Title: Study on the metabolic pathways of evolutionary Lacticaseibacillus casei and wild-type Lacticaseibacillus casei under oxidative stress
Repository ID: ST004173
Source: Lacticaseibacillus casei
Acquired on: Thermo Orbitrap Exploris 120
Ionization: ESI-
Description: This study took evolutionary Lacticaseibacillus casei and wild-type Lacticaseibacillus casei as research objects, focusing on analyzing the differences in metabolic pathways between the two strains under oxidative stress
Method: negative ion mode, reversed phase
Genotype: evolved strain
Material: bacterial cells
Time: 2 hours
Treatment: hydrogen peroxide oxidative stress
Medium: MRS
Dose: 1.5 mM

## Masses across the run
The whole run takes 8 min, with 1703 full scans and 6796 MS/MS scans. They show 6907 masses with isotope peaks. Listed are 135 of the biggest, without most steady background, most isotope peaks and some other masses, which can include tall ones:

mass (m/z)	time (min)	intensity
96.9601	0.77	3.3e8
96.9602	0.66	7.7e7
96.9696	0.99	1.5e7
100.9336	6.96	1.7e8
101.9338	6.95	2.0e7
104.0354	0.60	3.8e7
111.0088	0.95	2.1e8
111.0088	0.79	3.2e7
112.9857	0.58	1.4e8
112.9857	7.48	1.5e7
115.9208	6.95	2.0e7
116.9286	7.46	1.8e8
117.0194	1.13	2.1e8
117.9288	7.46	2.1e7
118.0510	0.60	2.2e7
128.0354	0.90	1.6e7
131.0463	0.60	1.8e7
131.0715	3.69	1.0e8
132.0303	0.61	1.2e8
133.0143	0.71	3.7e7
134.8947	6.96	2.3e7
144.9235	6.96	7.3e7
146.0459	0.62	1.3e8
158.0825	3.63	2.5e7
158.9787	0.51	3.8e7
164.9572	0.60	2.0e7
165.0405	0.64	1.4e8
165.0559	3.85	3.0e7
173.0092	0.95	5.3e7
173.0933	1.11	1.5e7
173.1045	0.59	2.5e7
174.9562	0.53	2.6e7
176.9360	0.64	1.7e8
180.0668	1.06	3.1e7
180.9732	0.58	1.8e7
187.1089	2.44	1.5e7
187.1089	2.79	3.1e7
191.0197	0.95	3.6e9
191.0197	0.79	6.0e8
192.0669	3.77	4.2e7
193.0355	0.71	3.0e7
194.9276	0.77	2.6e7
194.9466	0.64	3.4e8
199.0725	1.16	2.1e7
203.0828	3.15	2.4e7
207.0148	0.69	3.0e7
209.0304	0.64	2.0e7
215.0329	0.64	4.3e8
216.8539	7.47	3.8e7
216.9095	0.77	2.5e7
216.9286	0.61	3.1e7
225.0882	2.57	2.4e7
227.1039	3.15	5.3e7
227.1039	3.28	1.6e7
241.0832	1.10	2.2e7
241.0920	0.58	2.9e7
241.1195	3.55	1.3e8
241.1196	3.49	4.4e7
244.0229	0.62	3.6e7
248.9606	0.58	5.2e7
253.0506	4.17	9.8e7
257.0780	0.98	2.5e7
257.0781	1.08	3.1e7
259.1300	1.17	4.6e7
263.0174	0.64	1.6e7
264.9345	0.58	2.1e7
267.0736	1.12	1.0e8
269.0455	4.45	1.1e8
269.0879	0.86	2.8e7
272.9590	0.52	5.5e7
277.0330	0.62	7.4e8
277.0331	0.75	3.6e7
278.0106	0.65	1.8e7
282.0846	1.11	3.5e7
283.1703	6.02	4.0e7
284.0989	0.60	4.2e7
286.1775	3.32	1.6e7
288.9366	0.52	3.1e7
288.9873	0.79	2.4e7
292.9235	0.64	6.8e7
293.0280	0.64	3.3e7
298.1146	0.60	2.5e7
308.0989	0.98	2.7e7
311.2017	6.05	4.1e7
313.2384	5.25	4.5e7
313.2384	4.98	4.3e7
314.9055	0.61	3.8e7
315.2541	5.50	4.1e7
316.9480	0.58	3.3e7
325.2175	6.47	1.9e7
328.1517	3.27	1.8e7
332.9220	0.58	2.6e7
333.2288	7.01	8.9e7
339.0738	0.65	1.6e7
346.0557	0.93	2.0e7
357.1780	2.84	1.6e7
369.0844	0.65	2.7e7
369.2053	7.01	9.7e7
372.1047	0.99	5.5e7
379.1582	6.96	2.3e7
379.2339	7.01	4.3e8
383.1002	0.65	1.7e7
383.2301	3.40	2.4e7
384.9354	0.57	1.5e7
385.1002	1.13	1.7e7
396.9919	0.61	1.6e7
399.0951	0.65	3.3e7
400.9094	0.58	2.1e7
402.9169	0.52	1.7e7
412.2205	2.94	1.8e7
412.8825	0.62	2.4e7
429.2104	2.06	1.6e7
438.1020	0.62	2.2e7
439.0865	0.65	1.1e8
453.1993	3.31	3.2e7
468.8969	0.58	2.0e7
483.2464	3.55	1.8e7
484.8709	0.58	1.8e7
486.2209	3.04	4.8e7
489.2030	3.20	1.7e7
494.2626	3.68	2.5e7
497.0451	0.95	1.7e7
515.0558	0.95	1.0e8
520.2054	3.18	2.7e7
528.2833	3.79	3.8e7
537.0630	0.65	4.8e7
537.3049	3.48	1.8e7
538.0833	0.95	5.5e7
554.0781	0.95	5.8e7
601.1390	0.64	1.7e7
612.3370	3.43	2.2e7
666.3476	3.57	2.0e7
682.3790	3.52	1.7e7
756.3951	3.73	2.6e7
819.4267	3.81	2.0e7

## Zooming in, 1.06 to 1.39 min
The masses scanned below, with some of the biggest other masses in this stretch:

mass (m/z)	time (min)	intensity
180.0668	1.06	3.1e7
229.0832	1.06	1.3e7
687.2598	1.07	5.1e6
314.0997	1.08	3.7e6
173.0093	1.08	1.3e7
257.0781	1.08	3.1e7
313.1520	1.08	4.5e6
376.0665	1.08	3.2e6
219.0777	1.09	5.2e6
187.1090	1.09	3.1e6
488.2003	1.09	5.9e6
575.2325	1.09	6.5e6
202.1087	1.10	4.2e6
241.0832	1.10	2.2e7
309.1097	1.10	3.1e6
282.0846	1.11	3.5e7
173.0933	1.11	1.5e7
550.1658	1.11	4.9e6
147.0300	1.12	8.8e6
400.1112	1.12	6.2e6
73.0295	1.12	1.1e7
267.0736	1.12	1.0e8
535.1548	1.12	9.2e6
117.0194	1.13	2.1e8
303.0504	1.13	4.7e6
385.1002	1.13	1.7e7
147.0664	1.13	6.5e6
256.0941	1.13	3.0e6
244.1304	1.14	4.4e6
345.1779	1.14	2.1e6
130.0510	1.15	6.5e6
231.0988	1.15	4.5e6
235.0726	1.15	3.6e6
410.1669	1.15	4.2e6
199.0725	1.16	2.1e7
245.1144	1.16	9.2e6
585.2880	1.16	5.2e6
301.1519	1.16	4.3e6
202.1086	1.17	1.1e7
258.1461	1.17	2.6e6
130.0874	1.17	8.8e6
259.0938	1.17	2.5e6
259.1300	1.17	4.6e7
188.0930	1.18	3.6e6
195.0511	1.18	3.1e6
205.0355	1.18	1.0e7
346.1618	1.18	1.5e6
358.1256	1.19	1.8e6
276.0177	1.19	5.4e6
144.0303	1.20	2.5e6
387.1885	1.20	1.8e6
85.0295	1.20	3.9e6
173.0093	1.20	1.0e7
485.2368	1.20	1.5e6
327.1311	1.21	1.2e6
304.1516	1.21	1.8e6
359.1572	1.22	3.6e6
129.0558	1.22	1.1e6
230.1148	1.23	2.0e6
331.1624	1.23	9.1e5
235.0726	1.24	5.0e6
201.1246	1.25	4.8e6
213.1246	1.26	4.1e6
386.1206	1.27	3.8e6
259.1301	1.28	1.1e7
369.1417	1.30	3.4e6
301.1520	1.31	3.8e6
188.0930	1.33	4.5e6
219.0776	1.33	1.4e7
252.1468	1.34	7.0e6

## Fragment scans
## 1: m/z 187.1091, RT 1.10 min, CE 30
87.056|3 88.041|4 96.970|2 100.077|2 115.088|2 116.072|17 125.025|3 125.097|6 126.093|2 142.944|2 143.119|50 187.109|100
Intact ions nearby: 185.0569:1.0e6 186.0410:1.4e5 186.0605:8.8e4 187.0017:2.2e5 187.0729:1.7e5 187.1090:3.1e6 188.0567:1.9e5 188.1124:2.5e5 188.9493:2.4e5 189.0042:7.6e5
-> Ion formula C8H15N2O3-; adduct and structure open. Confidence 1.00. Class: Carboxylic acids and derivatives.
Fragment ions: 187.109 precursor | 143.119 C7H15N2O- | 126.093 C7H12NO- | 116.072 C5H10NO2- | 115.088 C5H11N2O- | 88.041 C3H6NO2- | 87.056 C3H7N2O-

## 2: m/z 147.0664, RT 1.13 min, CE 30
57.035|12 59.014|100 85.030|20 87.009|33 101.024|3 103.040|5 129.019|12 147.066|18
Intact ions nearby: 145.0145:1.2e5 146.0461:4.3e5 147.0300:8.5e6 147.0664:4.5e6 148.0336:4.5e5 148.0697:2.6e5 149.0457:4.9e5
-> Ion formula C6H11O4-; adduct and structure open. Confidence 1.00.
Fragment ions: 147.066 precursor | 103.040 C4H7O3- | 87.009 C3H3O3- | 85.030 C4H5O2- | 59.014 C2H3O2- | 57.035 C3H5O-

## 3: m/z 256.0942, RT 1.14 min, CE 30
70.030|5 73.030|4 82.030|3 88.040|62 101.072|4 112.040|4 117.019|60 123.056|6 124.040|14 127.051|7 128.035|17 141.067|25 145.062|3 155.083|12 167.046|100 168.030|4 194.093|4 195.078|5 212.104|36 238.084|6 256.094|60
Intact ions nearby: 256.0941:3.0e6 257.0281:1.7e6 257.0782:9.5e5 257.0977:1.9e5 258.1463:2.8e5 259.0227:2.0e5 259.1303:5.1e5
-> Ion formula C10H14N3O5-; adduct and structure open. Confidence 1.00.
Fragment ions: 256.094 precursor | 238.084 C10H12N3O4- | 212.104 C9H14N3O3- | 195.078 C9H11N2O3- | 194.093 C9H12N3O2- | 167.046 C7H7N2O3- | 155.083 C7H11N2O2- | 141.067 C6H9N2O2- | 128.035 C5H6NO3- | 127.051 C5H7N2O2- | 124.040 C6H6NO2- | 123.056 C6H7N2O- | 117.019 C4H5O4- | 112.040 C5H6NO2- | 88.040 C3H6NO2- | 73.030 C3H5O2- | 70.030 C3H4NO-

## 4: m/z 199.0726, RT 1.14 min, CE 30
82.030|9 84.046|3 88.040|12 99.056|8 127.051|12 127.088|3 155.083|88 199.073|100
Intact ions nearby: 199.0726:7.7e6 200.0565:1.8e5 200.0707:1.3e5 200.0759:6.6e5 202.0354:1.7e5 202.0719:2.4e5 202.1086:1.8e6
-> Ion formula C8H11N2O4-; adduct and structure open. Confidence 1.00. Class: Carboxylic acids and derivatives.
Fragment ions: 199.073 precursor | 155.083 C7H11N2O2- | 127.051 C5H7N2O2- | 99.056 C4H7N2O- | 88.040 C3H6NO2- | 82.030 C4H4NO-

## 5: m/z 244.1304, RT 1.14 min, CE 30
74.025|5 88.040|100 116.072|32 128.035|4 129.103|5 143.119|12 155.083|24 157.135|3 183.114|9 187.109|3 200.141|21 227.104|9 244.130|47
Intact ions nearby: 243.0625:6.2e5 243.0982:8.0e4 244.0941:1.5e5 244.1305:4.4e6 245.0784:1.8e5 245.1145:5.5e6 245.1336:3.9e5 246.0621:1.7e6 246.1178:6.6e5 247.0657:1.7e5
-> Ion formula C10H18N3O4-; adduct and structure open. Confidence 1.00. Class: Carboxylic acids and derivatives.
Fragment ions: 244.130 precursor | 227.104 C10H15N2O4- | 200.141 C9H18N3O2- | 183.114 C9H15N2O2- | 155.083 C7H11N2O2- | 143.119 C7H15N2O- | 129.103 C6H13N2O- | 128.035 C5H6NO3- | 116.072 C5H10NO2- | 88.040 C3H6NO2- | 74.025 C2H4NO2-

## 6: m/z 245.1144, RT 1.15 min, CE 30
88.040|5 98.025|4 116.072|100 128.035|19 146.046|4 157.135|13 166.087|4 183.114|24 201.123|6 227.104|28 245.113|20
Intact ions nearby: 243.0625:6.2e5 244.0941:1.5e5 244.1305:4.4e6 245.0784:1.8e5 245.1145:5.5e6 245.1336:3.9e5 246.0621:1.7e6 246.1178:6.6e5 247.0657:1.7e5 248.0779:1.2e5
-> C10H18N2O5, [M-H]-: Val-Glu or an isomer (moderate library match). CC(C)C(N)C(=O)NC(CCC(=O)O)C(=O)O.
Fragment ions: 245.113 precursor | 227.104 C10H15N2O4- | 183.114 C9H15N2O2- | 157.135 C8H17N2O- | 146.046 C5H8NO4- | 128.035 C5H6NO3- | 116.072 C5H10NO2-

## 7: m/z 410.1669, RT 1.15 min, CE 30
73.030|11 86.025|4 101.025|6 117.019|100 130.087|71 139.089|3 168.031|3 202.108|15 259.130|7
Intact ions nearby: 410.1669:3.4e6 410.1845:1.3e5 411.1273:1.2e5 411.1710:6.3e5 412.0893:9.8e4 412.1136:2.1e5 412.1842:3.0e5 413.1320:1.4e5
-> Level 4: C16H28NO11-.
Fragment ions: 202.108 C9H16NO4- | 130.087 C6H12NO2- | 117.019 C4H5O4- | 101.025 C4H5O3- | 73.030 C3H5O2-

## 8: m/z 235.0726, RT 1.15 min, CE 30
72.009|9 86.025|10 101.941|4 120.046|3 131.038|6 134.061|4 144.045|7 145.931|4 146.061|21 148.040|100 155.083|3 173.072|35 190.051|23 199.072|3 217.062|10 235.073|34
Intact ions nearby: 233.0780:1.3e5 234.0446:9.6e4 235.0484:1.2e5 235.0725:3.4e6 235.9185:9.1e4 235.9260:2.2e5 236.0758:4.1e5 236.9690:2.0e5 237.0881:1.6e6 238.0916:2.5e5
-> Ion C11H11N2O4-, likely [M-H]- of C11H12N2O4; structure open. Confidence 1.00.
Fragment ions: 235.073 precursor | 217.062 C11H9N2O3- | 190.051 C10H8NO3- | 173.072 C10H9N2O- | 148.040 C8H6NO2- | 146.061 C9H8NO- | 144.045 C9H6NO- | 134.061 C8H8NO- | 86.025 C3H4NO2- | 72.009 C2H2NO2-
Chance of each structure for C11H12N2O4 [M-H]-: Formylkynurenine, NC(CC(=O)c1ccccc1NC=O)C(=O)O, p=36% | 3-(3-hydroxy-2-oxo-2,3-dihydro-1H-indol-3-yl)-alanine, NC(CC1(O)C(=O)Nc2ccccc21)C(=O)O, p=24% | 2-amino-3-(1-hydroxy-2-oxo-3H-indol-3-yl)propanoic acid, NC(CC1C(=O)N(O)c2ccccc21)C(=O)O, p=10% | O=C(O)C1CC2(O)c3ccccc3NC2(O)N1, p=9% | O=C(O)C1CC2c3ccccc3N(O)C2(O)N1, p=8% | none of these, p=13%

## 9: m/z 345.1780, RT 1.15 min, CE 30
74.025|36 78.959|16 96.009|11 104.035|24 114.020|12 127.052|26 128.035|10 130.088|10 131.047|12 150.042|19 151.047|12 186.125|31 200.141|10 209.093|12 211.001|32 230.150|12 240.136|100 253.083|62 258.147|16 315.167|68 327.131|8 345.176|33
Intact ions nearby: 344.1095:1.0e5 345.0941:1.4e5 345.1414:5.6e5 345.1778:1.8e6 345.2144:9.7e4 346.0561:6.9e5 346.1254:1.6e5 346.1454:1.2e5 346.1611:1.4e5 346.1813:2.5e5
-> Ion C14H25N4O6-, likely [M-H]- of C14H26N4O6; structure open. Confidence 0.99.
Fragment ions: 345.176 precursor | 315.167 C13H23N4O5- | 253.083 C11H13N2O5- | 240.136 C11H18N3O3- | 230.150 C10H20N3O3- | 209.093 C10H13N2O3- | 200.141 C9H18N3O2- | 186.125 C8H16N3O2- | 131.047 C4H7N2O3- | 130.088 C6H12NO2- | 128.035 C5H6NO3- | 127.052 C5H7N2O2- | 114.020 C4H4NO3- | 104.035 C3H6NO3- | 96.009 C4H2NO2- | 74.025 C2H4NO2-

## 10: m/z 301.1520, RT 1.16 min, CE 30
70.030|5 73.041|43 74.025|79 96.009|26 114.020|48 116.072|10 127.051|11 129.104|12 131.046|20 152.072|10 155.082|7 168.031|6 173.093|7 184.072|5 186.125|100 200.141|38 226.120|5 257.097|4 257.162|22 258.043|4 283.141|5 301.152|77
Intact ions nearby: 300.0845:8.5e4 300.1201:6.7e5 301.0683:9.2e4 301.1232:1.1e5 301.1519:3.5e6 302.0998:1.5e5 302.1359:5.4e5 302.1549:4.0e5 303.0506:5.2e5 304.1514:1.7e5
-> Ion C12H21N4O5-, likely [M-H]- of C12H22N4O5; structure open. Confidence 1.00.
Fragment ions: 301.152 precursor | 283.141 C12H19N4O4- | 257.162 C11H21N4O3- | 226.120 C10H16N3O3- | 200.141 C9H18N3O2- | 186.125 C8H16N3O2- | 184.072 C7H10N3O3- | 173.093 C7H13N2O3- | 168.031 C7H6NO4- | 155.082 C7H11N2O2- | 152.072 C8H10NO2- | 131.046 C4H7N2O3- | 129.104 C6H13N2O- | 127.051 C5H7N2O2- | 116.072 C5H10NO2- | 114.020 C4H4NO3- | 96.009 C4H2NO2- | 74.025 C2H4NO2- | 73.041 C2H5N2O- | 70.030 C3H4NO-

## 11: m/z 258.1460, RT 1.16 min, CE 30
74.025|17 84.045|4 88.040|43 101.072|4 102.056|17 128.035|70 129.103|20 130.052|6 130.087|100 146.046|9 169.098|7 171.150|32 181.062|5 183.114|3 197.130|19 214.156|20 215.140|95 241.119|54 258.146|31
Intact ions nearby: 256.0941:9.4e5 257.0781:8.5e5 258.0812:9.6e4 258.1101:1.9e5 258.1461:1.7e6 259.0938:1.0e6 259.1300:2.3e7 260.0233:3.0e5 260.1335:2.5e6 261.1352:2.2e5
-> Ion C11H20N3O4-, likely [M-H]- of C11H21N3O4; structure open. Confidence 0.99. Class: Carboxylic acids and derivatives.
Fragment ions: 258.146 precursor | 241.119 C11H17N2O4- | 215.140 C10H19N2O3- | 214.156 C10H20N3O2- | 197.130 C10H17N2O2- | 181.062 C8H9N2O3- | 171.150 C9H19N2O- | 169.098 C8H13N2O2- | 146.046 C5H8NO4- | 130.087 C6H12NO2- | 130.052 C5H8NO3- | 129.103 C6H13N2O- | 128.035 C5H6NO3- | 102.056 C4H8NO2- | 101.072 C4H9N2O- | 88.040 C3H6NO2- | 74.025 C2H4NO2-

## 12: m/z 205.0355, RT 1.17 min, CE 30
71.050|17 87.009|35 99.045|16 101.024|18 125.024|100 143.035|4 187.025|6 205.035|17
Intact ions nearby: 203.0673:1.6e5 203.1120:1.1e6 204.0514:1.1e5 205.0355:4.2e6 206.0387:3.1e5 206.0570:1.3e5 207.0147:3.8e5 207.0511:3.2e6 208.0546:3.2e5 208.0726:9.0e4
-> [M-H]- of 2-methylcitrate (C7H10O7); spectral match. CC(C(=O)O)C(O)(CC(=O)O)C(=O)O. Compound class: Organic acids and derivatives > Carboxylic acids and derivatives.
Fragment ions: 205.035 precursor | 187.025 C7H7O6- | 143.035 C6H7O4- | 125.024 C6H5O3- | 101.024 C4H5O3- | 99.045 C5H7O2- | 87.009 C3H3O3- | 71.050 C4H7O-

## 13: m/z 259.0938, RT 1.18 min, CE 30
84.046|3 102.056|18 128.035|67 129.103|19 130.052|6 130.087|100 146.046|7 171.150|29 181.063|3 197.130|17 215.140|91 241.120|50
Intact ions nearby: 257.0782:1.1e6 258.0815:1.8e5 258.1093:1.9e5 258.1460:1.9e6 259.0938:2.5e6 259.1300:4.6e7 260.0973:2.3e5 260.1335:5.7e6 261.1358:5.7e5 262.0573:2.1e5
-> Ion formula C10H15N2O6-; adduct and structure open. Confidence 0.99. Class: Carboxylic acids and derivatives.
Fragment ions: 146.046 C5H8NO4- | 130.087 C6H12NO2- | 130.052 C5H8NO3- | 129.103 C6H13N2O- | 128.035 C5H6NO3- | 102.056 C4H8NO2-

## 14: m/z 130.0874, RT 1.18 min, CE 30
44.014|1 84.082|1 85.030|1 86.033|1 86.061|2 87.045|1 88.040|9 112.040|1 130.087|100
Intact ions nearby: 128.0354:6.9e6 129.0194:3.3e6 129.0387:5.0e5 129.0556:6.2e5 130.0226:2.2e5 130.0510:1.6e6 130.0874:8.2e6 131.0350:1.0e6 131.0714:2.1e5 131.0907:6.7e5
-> Ion formula C6H12NO2-; adduct and structure open. Confidence 1.00. Class: Carboxylic acids and derivatives.
Fragment ions: 130.087 precursor | 88.040 C3H6NO2- | 87.045 C4H7O2- | 86.061 C4H8NO- | 85.030 C4H5O2- | 84.082 C5H10N- | 44.014 CH2NO-

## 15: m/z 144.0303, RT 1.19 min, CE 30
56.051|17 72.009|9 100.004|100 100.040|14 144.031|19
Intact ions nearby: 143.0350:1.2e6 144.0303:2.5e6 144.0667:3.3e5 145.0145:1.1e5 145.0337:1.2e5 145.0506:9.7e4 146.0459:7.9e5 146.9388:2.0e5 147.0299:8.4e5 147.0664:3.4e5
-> Ion formula C5H6NO4-; adduct and structure open. Confidence 1.00.
Fragment ions: 144.031 precursor | 100.040 C4H6NO2- | 100.004 C3H2NO3- | 72.009 C2H2NO2- | 56.051 C3H6N-

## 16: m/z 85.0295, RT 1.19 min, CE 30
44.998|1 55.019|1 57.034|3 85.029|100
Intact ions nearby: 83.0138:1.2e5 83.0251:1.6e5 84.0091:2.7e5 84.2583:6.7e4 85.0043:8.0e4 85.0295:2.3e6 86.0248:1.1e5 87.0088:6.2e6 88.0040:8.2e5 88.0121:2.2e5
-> Ion C4H5O2-, likely [M-H]- of C4H6O2; structure open. Confidence 0.96.
Fragment ions: 85.029 precursor | 57.034 C3H5O- | 55.019 C3H3O- | 44.998 CHO2-
Chance of each structure for C4H6O2 [M-H]-: Methacrylic acid, C=C(C)C(=O)O, p=12% | Crotonic acid, CC=CC(=O)O, p=11% | 2-hydroxybut-2-enal, CC=C(O)C=O, p=5% | none of these, p=72%

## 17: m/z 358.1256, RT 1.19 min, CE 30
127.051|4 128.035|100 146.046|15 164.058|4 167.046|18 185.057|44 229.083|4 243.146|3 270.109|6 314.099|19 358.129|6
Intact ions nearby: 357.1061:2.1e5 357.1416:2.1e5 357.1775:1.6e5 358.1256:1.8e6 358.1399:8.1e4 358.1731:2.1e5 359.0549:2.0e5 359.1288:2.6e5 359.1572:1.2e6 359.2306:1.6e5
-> Ion C14H20N3O8-, likely [M-H]- of C14H21N3O8; structure open. Confidence 0.97.
Fragment ions: 358.129 precursor | 314.099 C12H16N3O7- | 270.109 C11H16N3O5- | 229.083 C9H13N2O5- | 185.057 C7H9N2O4- | 167.046 C7H7N2O3- | 146.046 C5H8NO4- | 128.035 C5H6NO3- | 127.051 C5H7N2O2-
Chance of each structure for C14H21N3O8 [M-H]-: CC(O)C(NC(=O)C1CCC(=O)N1)C(=O)NC(CCC(=O)O)C(=O)O (in silico), p=19% | none of these, p=81%

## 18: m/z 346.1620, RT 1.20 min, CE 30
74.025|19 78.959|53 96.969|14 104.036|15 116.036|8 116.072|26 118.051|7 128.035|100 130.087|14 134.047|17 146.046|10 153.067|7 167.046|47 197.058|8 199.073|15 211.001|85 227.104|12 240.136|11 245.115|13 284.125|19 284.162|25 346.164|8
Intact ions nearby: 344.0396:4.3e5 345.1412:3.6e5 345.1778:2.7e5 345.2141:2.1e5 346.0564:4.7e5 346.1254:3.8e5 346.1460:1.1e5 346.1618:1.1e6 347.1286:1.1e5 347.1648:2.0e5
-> Ion C14H24N3O7-, likely [M-H]- of C14H25N3O7; structure open. Confidence 0.96.
Fragment ions: 346.164 precursor | 284.162 C13H22N3O4- | 284.125 C12H18N3O5- | 245.115 C10H17N2O5- | 240.136 C11H18N3O3- | 227.104 C10H15N2O4- | 199.073 C8H11N2O4- | 197.058 C8H9N2O4- | 167.046 C7H7N2O3- | 153.067 C7H9N2O2- | 146.046 C5H8NO4- | 130.087 C6H12NO2- | 128.035 C5H6NO3- | 118.051 C4H8NO3- | 116.072 C5H10NO2- | 116.036 C4H6NO3- | 104.036 C3H6NO3- | 74.025 C2H4NO2-

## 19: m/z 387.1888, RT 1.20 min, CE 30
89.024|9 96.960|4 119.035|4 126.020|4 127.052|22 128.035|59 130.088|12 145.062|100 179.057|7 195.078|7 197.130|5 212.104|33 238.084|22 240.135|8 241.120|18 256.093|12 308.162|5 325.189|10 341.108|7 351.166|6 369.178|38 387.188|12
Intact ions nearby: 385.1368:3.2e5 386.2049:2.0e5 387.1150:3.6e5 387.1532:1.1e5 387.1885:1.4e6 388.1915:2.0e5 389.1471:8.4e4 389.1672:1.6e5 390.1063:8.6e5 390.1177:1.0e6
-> Ion formula C16H27N4O7-; adduct and structure open. Confidence 1.00.
Fragment ions: 387.188 precursor | 369.178 C16H25N4O6- | 351.166 C16H23N4O5- | 325.189 C15H25N4O4- | 308.162 C15H22N3O4- | 256.093 C10H14N3O5- | 241.120 C11H17N2O4- | 240.135 C11H18N3O3- | 238.084 C10H12N3O4- | 212.104 C9H14N3O3- | 197.130 C10H17N2O2- | 195.078 C9H11N2O3- | 145.062 C5H9N2O3- | 130.088 C6H12NO2- | 128.035 C5H6NO3- | 127.052 C5H7N2O2- | 119.035 C4H7O4- | 89.024 C3H5O3-

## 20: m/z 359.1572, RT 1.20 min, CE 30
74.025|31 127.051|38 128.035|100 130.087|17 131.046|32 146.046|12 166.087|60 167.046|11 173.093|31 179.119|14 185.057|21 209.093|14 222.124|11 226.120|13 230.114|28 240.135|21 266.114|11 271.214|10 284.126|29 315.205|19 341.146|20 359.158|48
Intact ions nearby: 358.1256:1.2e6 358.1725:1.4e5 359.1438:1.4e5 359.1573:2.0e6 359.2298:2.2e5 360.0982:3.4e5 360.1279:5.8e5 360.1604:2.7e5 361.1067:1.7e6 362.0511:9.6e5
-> Ion formula C14H23N4O7-; adduct and structure open. Confidence 0.93.
Fragment ions: 359.158 precursor | 341.146 C14H21N4O6- | 284.126 C12H18N3O5- | 266.114 C12H16N3O4- | 240.135 C11H18N3O3- | 230.114 C9H16N3O4- | 226.120 C10H16N3O3- | 222.124 C11H16N3O2- | 209.093 C10H13N2O3- | 185.057 C7H9N2O4- | 179.119 C10H15N2O- | 173.093 C7H13N2O3- | 167.046 C7H7N2O3- | 166.087 C9H12NO2- | 146.046 C5H8NO4- | 131.046 C4H7N2O3- | 130.087 C6H12NO2- | 128.035 C5H6NO3- | 127.051 C5H7N2O2- | 74.025 C2H4NO2-

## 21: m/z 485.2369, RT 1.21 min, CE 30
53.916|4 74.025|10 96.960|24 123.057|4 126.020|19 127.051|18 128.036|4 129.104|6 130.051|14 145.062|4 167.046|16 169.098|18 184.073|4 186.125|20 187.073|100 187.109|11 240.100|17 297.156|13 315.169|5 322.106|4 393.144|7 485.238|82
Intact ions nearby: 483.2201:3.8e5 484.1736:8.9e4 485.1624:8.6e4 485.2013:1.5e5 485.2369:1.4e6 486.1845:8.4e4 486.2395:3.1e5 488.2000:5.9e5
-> Ion C20H33N6O8-, likely [M-H]- of C20H34N6O8; structure open. Confidence 0.99. Class: Carboxylic acids and derivatives.
Fragment ions: 485.238 precursor | 240.100 C10H14N3O4- | 187.109 C8H15N2O3- | 187.073 C7H11N2O4- | 186.125 C8H16N3O2- | 184.073 C7H10N3O3- | 169.098 C8H13N2O2- | 167.046 C7H7N2O3- | 145.062 C5H9N2O3- | 130.051 C5H8NO3- | 129.104 C6H13N2O- | 127.051 C5H7N2O2- | 126.020 C5H4NO3- | 74.025 C2H4NO2-

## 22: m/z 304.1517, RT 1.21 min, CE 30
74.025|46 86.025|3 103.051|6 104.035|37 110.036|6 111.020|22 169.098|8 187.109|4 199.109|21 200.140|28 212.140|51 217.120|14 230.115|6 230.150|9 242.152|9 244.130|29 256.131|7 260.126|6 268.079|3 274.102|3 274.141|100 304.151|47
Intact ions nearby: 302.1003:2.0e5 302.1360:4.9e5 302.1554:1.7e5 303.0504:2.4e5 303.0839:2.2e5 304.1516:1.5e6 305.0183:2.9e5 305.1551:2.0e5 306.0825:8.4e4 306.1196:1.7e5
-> Ion formula C12H22N3O6-; adduct and structure open. Confidence 1.00. Class: Polypeptides.
Fragment ions: 304.151 precursor | 274.141 C11H20N3O5- | 260.126 C10H18N3O5- | 256.131 C11H18N3O4- | 244.130 C10H18N3O4- | 242.152 C11H20N3O3- | 230.115 C9H16N3O4- | 217.120 C9H17N2O4- | 212.140 C10H18N3O2- | 200.140 C9H18N3O2- | 199.109 C9H15N2O3- | 169.098 C8H13N2O2- | 111.020 C4H3N2O2- | 110.036 C4H4N3O- | 104.035 C3H6NO3- | 103.051 C3H7N2O2- | 74.025 C2H4NO2-

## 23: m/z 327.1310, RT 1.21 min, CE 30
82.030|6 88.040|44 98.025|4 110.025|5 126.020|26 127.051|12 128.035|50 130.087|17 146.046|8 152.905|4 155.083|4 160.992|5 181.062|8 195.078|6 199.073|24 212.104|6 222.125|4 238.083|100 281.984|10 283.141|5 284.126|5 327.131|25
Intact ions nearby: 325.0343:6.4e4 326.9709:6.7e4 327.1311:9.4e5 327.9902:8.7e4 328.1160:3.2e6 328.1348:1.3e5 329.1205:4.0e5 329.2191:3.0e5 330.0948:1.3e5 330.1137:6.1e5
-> Ion C13H19N4O6-, likely [M-H]- of C13H20N4O6; structure open. Confidence 0.95.
Fragment ions: 327.131 precursor | 284.126 C12H18N3O5- | 283.141 C12H19N4O4- | 238.083 C10H12N3O4- | 222.125 C11H16N3O2- | 212.104 C9H14N3O3- | 199.073 C8H11N2O4- | 195.078 C9H11N2O3- | 181.062 C8H9N2O3- | 155.083 C7H11N2O2- | 146.046 C5H8NO4- | 130.087 C6H12NO2- | 128.035 C5H6NO3- | 127.051 C5H7N2O2- | 126.020 C5H4NO3- | 110.025 C5H4NO2- | 98.025 C4H4NO2- | 88.040 C3H6NO2- | 82.030 C4H4NO-
Chance of each structure for C13H20N4O6 [M-H]-: Eisenin, CC(NC(=O)C(CCC(N)=O)NC(=O)C1CCC(=O)N1)C(=O)O, p=49% | none of these, p=51%

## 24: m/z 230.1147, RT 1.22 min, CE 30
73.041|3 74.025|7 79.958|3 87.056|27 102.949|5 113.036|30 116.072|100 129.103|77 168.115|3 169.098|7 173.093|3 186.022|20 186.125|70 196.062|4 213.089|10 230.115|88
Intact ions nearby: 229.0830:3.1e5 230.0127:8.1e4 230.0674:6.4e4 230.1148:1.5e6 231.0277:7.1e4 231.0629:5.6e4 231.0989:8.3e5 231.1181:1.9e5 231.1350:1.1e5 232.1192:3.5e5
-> Comes out with scan 20, which has this ion among its fragments, so it may be a piece formed before the scan. Without that clue: Ion formula C9H16N3O4-; adduct and structure open. Confidence 1.00. Class: Carboxylic acids and derivatives.
Fragment ions: 230.115 precursor | 213.089 C9H13N2O4- | 186.125 C8H16N3O2- | 169.098 C8H13N2O2- | 129.103 C6H13N2O- | 116.072 C5H10NO2- | 113.036 C4H5N2O2- | 87.056 C3H7N2O- | 74.025 C2H4NO2-

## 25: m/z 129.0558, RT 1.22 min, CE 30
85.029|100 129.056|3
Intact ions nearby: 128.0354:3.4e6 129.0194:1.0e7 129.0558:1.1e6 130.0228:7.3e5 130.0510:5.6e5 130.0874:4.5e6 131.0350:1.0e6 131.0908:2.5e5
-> Ion C6H9O3-, likely [M-H]- of C6H10O3; structure open. Confidence 0.96.
Fragment ions: 129.056 precursor | 85.029 C4H5O2-

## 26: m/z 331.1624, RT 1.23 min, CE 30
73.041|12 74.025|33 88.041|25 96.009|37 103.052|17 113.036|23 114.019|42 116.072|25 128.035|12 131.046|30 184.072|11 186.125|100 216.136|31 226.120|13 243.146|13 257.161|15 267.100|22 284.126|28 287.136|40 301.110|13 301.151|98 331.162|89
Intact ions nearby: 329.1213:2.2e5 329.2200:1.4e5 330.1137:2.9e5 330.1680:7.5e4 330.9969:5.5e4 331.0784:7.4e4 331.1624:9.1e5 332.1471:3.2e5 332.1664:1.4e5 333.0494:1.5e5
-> Ion C13H23N4O6-, likely [M-H]- of C13H24N4O6; structure open. Confidence 0.99.
Fragment ions: 331.162 precursor | 301.151 C12H21N4O5- | 287.136 C11H19N4O5- | 284.126 C12H18N3O5- | 267.100 C12H15N2O5- | 257.161 C11H21N4O3- | 243.146 C10H19N4O3- | 226.120 C10H16N3O3- | 216.136 C9H18N3O3- | 186.125 C8H16N3O2- | 184.072 C7H10N3O3- | 131.046 C4H7N2O3- | 128.035 C5H6NO3- | 116.072 C5H10NO2- | 114.019 C4H4NO3- | 113.036 C4H5N2O2- | 103.052 C3H7N2O2- | 96.009 C4H2NO2- | 88.041 C3H6NO2- | 74.025 C2H4NO2- | 73.041 C2H5N2O-

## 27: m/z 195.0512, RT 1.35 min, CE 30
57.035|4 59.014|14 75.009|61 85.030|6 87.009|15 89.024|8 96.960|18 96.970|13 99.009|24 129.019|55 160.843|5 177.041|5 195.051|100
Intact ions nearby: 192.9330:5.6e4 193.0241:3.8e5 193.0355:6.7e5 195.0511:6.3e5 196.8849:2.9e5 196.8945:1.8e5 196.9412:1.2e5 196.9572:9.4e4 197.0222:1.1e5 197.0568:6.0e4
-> [M-H]- of C6H12O7. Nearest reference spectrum Gluconic acid, O=C(O)C(O)C(O)C(O)C(O)CO; the fit is partial, so an isomer is as likely. (Organic oxygen compounds > Organooxygen compounds).
Fragment ions: 195.051 precursor | 177.041 C6H9O6- | 129.019 C5H5O4- | 99.009 C4H3O3- | 89.024 C3H5O3- | 87.009 C3H3O3- | 85.030 C4H5O2- | 75.009 C2H3O3- | 59.014 C2H3O2- | 57.035 C3H5O-

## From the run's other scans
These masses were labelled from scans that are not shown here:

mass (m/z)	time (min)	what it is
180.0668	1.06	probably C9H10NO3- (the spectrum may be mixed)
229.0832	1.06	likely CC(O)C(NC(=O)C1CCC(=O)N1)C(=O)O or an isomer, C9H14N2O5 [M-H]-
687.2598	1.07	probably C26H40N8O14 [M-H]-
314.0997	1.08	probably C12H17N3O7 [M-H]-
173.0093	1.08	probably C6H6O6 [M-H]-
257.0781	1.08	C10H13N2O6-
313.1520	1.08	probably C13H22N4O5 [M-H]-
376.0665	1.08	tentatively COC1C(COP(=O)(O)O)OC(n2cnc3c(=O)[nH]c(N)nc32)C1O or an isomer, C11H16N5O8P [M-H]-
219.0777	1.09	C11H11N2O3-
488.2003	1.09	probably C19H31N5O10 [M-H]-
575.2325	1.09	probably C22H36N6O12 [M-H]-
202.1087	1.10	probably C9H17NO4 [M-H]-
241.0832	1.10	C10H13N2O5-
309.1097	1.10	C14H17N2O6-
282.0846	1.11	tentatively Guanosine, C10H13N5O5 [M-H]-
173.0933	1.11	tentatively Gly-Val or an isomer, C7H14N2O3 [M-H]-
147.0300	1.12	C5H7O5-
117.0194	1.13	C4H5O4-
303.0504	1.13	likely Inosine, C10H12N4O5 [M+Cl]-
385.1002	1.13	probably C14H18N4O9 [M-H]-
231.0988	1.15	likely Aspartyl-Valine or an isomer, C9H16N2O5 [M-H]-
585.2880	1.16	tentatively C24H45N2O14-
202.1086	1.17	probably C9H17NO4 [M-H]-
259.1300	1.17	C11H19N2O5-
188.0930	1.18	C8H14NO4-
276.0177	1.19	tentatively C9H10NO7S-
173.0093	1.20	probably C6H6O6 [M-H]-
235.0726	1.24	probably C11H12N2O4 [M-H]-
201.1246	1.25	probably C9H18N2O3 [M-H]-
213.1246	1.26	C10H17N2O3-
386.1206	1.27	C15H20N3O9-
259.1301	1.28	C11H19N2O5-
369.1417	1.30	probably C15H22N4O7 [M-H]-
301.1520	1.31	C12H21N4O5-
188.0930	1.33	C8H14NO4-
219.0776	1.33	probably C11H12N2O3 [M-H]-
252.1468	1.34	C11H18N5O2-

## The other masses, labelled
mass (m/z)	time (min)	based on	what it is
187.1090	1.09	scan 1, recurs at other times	C8H15N2O3- (perhaps background, or a peak's tail)
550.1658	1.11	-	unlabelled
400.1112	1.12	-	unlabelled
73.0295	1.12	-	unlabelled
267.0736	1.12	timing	probably [M-H]- of the molecule that gives 303.0504 (likely Inosine)
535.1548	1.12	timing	probably [2M-H]- of the molecule that gives 303.0504 (likely Inosine)
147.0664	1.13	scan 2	C6H11O4-
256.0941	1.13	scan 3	C10H14N3O5-
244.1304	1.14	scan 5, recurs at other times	C10H18N3O4- (perhaps background, or a peak's tail)
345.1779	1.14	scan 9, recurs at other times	probably C14H26N4O6 [M-H]- (perhaps background, or a peak's tail)
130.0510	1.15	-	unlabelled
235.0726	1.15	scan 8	probably C11H12N2O4 [M-H]-
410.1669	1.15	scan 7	C16H28NO11-
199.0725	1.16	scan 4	C8H11N2O4-
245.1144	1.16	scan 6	tentatively Val-Glu or an isomer, C10H18N2O5 [M-H]-
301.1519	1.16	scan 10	probably C12H22N4O5 [M-H]-
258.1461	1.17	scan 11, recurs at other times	probably C11H21N3O4 [M-H]- (perhaps background, or a peak's tail)
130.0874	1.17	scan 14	C6H12NO2-
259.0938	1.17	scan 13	C10H15N2O6-
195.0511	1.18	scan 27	tentatively Gluconic acid or an isomer, C6H12O7 [M-H]-
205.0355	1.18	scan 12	putatively 2-methylcitrate, C7H10O7 [M-H]-
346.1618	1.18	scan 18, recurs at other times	probably C14H25N3O7 [M-H]- (perhaps background, or a peak's tail)
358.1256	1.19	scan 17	probably C14H21N3O8 [M-H]-
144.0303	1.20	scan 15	C5H6NO4-
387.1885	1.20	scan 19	C16H27N4O7-
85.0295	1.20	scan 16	probably C4H6O2 [M-H]-
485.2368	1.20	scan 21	probably C20H34N6O8 [M-H]-
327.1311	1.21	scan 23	probably C13H20N4O6 [M-H]-
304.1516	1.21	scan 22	C12H22N3O6-
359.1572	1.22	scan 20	C14H23N4O7-
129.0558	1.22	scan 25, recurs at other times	probably C6H10O3 [M-H]- (perhaps background, or a peak's tail)
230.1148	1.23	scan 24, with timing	C9H16N3O4-, probably an in-source fragment of the molecule that gives 359.1572 (C14H23N4O7-)
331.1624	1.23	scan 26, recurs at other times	probably C13H24N4O6 [M-H]- (perhaps background, or a peak's tail)

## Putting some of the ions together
- At 1.13 min, 3 masses probably come from one molecule, likely Inosine (C10H12N4O5): 303.0504 [M+Cl]-, 267.0736 [M-H]- and 535.1548 [2M-H]-.